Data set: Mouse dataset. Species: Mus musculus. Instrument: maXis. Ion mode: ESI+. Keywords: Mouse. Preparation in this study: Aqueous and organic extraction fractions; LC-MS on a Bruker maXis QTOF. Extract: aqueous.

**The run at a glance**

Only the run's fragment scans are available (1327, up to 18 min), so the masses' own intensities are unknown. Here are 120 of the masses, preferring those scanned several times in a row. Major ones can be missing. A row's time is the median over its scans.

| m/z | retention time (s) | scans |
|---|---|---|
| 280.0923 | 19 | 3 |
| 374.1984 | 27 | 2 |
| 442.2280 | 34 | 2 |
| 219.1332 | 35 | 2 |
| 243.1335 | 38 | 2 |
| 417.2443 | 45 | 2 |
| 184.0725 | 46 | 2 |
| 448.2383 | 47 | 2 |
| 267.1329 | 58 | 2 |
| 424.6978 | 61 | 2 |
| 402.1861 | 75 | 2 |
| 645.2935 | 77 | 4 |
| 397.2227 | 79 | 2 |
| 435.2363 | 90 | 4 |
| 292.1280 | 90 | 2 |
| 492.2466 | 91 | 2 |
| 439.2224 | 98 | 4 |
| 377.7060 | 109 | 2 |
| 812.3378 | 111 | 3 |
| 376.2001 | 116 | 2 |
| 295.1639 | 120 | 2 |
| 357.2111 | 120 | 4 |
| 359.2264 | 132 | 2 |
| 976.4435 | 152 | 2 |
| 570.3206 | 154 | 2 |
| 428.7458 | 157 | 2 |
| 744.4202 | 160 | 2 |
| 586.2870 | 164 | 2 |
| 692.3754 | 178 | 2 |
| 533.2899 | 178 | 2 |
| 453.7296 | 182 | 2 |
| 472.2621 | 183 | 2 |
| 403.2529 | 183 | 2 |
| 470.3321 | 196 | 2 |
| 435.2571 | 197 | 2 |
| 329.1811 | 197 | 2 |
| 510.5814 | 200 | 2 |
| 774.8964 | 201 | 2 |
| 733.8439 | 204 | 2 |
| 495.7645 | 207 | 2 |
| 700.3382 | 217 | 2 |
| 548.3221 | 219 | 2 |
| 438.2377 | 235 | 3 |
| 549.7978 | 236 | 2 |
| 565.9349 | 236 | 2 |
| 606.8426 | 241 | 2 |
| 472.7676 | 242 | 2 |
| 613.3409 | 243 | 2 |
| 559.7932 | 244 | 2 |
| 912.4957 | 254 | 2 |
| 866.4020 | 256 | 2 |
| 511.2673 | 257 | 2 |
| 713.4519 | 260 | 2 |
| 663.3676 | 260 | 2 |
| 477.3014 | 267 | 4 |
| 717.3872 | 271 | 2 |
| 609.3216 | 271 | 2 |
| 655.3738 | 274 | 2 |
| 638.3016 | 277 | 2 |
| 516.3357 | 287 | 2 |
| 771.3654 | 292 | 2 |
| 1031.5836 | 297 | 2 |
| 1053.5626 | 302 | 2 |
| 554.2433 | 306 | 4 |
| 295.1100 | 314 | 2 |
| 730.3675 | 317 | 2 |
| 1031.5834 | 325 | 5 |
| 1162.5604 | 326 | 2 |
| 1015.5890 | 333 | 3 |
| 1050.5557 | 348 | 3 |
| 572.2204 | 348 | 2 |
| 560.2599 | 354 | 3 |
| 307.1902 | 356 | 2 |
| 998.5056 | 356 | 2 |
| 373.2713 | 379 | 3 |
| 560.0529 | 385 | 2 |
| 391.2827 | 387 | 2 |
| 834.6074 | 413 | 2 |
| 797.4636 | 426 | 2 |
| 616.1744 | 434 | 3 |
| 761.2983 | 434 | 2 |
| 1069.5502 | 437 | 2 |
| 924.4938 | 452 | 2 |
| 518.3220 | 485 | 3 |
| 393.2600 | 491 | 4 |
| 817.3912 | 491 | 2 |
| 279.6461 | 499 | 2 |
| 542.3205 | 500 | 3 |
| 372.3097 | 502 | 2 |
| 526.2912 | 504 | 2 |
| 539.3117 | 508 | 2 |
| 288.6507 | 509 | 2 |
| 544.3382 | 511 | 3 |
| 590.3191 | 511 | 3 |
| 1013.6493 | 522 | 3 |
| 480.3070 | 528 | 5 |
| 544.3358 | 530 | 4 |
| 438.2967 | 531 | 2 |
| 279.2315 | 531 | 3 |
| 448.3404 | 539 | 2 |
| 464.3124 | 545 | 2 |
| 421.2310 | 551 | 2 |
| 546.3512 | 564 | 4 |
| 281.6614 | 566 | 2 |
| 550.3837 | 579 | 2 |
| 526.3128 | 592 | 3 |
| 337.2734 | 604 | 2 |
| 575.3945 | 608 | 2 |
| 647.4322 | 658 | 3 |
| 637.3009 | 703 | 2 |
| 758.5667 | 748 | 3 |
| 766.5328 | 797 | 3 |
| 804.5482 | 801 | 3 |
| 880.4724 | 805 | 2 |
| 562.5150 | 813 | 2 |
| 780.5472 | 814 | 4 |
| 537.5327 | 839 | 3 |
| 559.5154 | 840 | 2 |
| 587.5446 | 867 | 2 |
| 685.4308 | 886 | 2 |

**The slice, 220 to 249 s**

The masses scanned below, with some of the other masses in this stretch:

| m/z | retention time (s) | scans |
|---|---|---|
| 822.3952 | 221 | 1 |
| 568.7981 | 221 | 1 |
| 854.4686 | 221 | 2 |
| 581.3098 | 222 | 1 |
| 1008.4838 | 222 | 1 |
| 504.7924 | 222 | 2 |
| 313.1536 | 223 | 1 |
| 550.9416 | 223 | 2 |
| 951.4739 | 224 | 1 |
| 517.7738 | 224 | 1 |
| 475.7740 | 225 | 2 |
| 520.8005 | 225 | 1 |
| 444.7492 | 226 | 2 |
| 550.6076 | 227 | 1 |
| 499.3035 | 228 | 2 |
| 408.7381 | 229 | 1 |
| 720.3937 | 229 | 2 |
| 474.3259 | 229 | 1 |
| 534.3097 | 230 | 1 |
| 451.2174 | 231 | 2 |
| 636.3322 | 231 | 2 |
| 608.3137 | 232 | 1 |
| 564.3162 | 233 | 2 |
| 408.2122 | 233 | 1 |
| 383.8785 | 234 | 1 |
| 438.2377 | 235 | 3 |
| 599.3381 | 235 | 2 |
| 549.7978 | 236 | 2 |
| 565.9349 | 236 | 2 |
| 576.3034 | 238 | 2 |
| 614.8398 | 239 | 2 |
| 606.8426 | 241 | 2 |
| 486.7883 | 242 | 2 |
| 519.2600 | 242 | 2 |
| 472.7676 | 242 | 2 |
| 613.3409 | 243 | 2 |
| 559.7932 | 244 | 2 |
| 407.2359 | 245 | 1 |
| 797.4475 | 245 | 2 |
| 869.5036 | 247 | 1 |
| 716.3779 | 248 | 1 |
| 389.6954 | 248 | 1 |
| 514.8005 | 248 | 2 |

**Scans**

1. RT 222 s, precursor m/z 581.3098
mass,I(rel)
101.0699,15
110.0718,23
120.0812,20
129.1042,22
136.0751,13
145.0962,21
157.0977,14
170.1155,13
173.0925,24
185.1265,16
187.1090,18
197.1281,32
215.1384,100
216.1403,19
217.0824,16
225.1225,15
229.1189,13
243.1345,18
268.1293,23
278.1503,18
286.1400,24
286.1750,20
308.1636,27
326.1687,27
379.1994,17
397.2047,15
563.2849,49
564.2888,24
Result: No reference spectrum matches. No confident formula. By mass alone: 145.0962 C6H13N2O2+, 101.0699 C4H9N2O+.

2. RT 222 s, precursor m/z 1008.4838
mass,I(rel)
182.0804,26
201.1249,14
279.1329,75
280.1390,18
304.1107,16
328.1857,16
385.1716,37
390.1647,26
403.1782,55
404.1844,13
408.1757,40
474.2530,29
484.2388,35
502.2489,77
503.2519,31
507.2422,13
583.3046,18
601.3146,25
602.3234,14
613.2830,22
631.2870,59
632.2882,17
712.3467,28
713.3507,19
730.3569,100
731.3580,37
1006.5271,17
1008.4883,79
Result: Ion formula probably C45H70N9O17+.
Peak assignments: 1008.4883 C45H70N9O17+ precursor; 182.0804 C9H12NO3+

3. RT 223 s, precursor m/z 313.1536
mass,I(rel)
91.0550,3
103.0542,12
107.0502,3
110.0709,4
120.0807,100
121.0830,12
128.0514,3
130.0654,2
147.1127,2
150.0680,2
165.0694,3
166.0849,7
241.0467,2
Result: [M+H]+ of C18H20N2O3; probably Phe-Phe, NC(Cc1ccccc1)C(=O)NC(Cc1ccccc1)C(=O)O or a near isomer. Likely class: Carboxylic acids and derivatives.
Peak assignments: 166.0849 C9H12NO2+; 103.0542 C8H7+

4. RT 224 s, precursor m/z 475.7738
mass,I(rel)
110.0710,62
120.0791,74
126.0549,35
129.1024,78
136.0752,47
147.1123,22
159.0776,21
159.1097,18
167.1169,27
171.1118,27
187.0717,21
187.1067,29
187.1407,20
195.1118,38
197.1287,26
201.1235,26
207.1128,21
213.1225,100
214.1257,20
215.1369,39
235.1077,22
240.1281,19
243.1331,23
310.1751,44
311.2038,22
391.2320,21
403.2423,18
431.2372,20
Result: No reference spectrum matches. No confident formula.

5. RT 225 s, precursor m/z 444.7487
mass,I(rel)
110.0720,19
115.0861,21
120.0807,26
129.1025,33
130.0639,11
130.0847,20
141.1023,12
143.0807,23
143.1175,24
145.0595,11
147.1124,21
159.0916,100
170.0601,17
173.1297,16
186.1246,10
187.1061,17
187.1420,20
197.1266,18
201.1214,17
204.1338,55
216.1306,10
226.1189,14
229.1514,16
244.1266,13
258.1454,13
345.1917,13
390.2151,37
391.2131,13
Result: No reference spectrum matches. No confident formula. By mass alone: 145.0595 C5H9N2O3+, 115.0861 C5H11N2O+.

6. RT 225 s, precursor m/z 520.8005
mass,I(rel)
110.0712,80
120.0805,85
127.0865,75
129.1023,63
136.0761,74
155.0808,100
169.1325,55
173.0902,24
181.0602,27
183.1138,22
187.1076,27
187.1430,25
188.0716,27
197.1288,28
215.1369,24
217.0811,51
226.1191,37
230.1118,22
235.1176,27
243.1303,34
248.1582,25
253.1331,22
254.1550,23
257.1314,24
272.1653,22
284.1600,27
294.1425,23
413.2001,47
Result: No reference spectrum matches. No confident formula.

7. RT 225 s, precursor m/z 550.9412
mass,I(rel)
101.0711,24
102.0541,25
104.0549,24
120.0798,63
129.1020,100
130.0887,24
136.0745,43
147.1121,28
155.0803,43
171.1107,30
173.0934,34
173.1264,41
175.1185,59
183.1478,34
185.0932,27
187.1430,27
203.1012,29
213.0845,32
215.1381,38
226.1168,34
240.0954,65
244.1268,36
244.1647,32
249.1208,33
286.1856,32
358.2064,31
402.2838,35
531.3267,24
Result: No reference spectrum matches. No confident formula. By mass alone: 102.0541 C4H8NO2+, 101.0711 C4H9N2O+.

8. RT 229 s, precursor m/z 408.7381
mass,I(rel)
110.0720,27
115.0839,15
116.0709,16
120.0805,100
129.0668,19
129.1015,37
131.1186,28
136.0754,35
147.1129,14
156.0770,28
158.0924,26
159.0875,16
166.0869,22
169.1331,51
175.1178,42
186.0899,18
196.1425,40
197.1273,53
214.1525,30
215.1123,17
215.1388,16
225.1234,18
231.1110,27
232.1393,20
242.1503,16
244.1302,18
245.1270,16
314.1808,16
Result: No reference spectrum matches. No confident formula. By mass alone: 131.1186 C6H15N2O+, 116.0709 C5H10NO2+.

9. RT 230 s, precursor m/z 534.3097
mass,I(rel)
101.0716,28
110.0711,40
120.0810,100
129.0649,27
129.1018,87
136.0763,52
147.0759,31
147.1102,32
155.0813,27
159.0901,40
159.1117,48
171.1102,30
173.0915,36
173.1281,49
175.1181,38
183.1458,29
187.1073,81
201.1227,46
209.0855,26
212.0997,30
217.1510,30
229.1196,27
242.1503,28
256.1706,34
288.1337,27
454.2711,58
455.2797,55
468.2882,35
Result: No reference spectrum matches. No confident formula. By mass alone: 101.0716 C4H9N2O+.

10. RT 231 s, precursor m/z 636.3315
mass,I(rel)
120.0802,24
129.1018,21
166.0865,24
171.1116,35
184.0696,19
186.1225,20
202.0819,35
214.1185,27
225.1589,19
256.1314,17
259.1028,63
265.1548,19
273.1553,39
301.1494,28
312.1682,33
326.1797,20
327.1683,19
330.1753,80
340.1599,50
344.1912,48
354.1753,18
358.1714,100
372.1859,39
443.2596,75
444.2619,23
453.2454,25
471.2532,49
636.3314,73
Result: Likely formula C29H45N7O9 ([M+H]+, ion C29H46N7O9+).
Peak assignments: 636.3314 C29H46N7O9+ precursor; 358.1714 C14H24N5O6+; 273.1553 C11H21N4O4+; 265.1548 C14H21N2O3+; 225.1589 C12H21N2O2+; 214.1185 C9H16N3O3+; 186.1225 C8H16N3O2+; 171.1116 C8H15N2O2+; 166.0865 C9H12NO2+

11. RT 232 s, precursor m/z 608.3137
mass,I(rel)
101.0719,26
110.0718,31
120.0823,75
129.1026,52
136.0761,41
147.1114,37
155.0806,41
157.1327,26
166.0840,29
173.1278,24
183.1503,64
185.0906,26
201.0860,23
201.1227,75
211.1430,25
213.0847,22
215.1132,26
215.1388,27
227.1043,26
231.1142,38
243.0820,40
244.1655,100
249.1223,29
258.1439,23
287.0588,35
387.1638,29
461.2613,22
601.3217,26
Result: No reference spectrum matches. No confident formula. By mass alone: 147.1114 C6H15N2O2+, 101.0719 C4H9N2O+.

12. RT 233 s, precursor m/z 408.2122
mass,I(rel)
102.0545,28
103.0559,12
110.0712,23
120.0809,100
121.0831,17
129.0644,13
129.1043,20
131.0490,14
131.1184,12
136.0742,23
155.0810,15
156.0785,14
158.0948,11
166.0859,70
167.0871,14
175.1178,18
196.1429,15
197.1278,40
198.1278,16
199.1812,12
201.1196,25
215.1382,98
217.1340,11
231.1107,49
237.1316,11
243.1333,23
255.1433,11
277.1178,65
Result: Likely formula C20H29N3O6 ([M+H]+, ion C20H30N3O6+).
Peak assignments: 277.1178 C14H17N2O4+; 243.1333 C11H19N2O4+; 237.1316 C10H21O6+; 231.1107 C13H15N2O2+; 217.1340 C13H17N2O+; 215.1382 C10H19N2O3+; 199.1812 C11H23N2O+; 198.1278 C14H16N+; 197.1278 C10H17N2O2+; 196.1429 C10H18N3O+; 166.0859 C9H12NO2+; 158.0948 C11H12N+; 155.0810 C7H11N2O2+; 136.0742 C8H10NO+; 131.1184 C6H15N2O+; 131.0490 C9H7O+; 129.0644 C5H9N2O2+; 110.0712 C5H8N3+; 102.0545 C4H8NO2+
Structure candidates for C20H29N3O6 [M+H]+, most likely first: Glu-Ile-Phe, CCC(C)C(NC(=O)C(N)CCC(=O)O)C(=O)NC(Cc1ccccc1)C(=O)O, p=20%; Leu-Glu-Phe, CC(C)CC(N)C(=O)NC(CCC(=O)O)C(=O)NC(Cc1ccccc1)C(=O)O, p=19%; Glu-Leu-Phe, CC(C)CC(NC(=O)C(N)CCC(=O)O)C(=O)NC(Cc1ccccc1)C(=O)O, p=11%; Ile-Glu-Phe, CCC(C)C(N)C(=O)NC(CCC(=O)O)C(=O)NC(Cc1ccccc1)C(=O)O, p=3%; other, p=47%

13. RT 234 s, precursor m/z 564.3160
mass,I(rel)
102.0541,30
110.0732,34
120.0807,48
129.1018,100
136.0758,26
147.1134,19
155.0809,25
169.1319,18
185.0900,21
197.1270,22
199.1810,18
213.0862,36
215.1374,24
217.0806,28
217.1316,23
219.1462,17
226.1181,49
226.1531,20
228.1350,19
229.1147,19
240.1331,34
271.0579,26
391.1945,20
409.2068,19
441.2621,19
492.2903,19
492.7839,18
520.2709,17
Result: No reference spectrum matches. No confident formula. By mass alone: 102.0541 C4H8NO2+.

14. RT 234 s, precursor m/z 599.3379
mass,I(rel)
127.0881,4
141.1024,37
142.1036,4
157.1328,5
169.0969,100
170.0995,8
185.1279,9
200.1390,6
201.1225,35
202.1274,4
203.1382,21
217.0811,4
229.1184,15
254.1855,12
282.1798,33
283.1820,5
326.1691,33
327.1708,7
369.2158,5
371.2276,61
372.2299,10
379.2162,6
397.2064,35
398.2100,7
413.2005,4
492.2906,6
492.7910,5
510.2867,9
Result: Likely formula C27H46N6O9 ([M+H]+, ion C27H47N6O9+). Likely class: Polypeptides.
Peak assignments: 510.2867 C24H40N5O7+ loss of C3H7NO2; 492.2906 C22H42N3O9+; 379.2162 C15H31N4O7+; 369.2158 C17H29N4O5+; 282.1798 C14H24N3O3+; 254.1855 C13H24N3O2+; 203.1382 C9H19N2O3+; 201.1225 C9H17N2O3+; 200.1390 C9H18N3O2+; 185.1279 C9H17N2O2+; 169.0969 C8H13N2O2+; 157.1328 C8H17N2O+; 141.1024 C7H13N2O+

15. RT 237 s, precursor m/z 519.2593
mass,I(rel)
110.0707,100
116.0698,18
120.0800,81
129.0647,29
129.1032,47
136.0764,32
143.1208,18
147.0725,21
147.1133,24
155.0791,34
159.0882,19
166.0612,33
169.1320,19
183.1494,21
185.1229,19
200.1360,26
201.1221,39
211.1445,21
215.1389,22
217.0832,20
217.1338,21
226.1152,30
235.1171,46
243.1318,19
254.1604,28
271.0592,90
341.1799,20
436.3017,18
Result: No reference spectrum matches. No confident formula. By mass alone: 136.0764 C8H10NO+, 116.0698 C5H10NO2+. Possible markers: 136.0764 (tyrosine immonium).

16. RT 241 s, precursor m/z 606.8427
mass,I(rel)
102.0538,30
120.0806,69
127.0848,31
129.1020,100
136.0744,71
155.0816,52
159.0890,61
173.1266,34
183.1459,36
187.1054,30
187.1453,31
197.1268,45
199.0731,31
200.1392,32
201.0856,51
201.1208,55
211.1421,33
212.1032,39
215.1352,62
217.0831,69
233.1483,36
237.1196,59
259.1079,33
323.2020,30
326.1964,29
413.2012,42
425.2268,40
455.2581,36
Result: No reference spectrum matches. No confident formula. By mass alone: 102.0538 C4H8NO2+.

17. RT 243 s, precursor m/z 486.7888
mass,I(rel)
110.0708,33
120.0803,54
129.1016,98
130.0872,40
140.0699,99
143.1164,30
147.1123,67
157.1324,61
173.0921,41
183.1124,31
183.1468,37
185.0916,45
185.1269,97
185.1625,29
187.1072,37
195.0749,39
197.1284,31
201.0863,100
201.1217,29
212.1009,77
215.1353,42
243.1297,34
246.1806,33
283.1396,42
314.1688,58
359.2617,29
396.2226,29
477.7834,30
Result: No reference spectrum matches. No confident formula. By mass alone: 130.0872 C6H12NO2+.

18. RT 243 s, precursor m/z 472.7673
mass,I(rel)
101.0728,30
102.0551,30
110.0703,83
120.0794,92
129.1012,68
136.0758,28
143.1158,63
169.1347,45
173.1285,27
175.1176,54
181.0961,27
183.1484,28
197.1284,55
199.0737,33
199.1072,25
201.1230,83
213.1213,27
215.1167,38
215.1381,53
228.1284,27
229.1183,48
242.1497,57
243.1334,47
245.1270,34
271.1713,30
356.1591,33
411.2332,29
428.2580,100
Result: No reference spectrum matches. No confident formula. By mass alone: 169.1347 C9H17N2O+, 102.0551 C4H8NO2+.

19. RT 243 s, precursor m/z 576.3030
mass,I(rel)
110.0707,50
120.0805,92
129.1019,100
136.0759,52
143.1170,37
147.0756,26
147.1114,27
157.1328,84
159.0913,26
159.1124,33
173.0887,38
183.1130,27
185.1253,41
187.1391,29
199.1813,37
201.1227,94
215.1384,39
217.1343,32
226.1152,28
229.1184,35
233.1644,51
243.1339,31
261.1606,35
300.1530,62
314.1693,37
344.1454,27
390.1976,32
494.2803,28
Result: Likely formula C25H45N5O8S ([M+H]+, ion C25H46N5O8S+). A better scan would help confirm this.
Peak assignments: 243.1339 C11H19N2O4+; 233.1644 C14H21N2O+; 229.1184 C10H17N2O4+; 226.1152 C5H16N5O5+; 217.1343 C13H17N2O+; 215.1384 C10H19N2O3+; 201.1227 C9H17N2O3+; 199.1813 C11H23N2O+; 183.1130 C9H15N2O2+; 159.1124 C7H15N2O2+; 159.0913 C10H11N2+; 157.1328 C8H17N2O+; 147.0756 C5H11N2O3+; 143.1170 C7H15N2O+; 136.0759 C8H10NO+; 110.0707 C5H8N3+

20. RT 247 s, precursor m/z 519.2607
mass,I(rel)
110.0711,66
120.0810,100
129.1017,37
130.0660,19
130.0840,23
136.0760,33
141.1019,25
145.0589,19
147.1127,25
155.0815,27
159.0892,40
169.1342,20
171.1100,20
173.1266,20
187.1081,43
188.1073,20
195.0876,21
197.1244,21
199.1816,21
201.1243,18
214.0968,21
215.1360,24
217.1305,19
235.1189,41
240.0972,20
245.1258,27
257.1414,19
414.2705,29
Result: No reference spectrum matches. No confident formula.

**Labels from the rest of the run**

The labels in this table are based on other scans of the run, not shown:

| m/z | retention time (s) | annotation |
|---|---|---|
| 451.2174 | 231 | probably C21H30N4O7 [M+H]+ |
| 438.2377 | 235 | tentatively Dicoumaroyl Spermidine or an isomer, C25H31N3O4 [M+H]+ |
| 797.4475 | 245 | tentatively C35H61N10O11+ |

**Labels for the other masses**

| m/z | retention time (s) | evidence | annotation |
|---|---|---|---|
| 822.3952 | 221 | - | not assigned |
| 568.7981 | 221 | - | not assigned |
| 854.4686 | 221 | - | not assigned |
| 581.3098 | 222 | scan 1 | not assigned |
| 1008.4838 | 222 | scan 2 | tentatively C45H70N9O17+ |
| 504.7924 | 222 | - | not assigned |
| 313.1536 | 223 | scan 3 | likely Phe-Phe or an isomer, C18H20N2O3 [M+H]+ |
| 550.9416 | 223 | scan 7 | not assigned |
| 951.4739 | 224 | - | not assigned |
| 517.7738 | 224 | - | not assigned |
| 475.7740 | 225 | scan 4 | not assigned |
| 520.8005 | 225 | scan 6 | not assigned |
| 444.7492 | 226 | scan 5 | not assigned |
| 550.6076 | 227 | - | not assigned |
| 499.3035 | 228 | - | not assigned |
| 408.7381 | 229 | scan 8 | not assigned |
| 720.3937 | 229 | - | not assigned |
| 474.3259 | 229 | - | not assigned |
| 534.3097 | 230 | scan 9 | not assigned |
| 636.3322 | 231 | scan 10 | probably C29H45N7O9 [M+H]+ |
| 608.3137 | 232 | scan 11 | not assigned |
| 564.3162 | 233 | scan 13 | not assigned |
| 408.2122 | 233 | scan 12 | probably C20H29N3O6 [M+H]+ |
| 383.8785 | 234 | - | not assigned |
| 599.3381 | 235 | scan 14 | probably C27H46N6O9 [M+H]+ |
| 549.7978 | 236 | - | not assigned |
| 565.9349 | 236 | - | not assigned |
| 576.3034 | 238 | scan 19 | probably C25H45N5O8S [M+H]+ |
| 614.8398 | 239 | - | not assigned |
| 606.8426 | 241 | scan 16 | not assigned |
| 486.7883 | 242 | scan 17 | not assigned |
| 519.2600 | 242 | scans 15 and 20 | not assigned |
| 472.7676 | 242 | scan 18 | not assigned |
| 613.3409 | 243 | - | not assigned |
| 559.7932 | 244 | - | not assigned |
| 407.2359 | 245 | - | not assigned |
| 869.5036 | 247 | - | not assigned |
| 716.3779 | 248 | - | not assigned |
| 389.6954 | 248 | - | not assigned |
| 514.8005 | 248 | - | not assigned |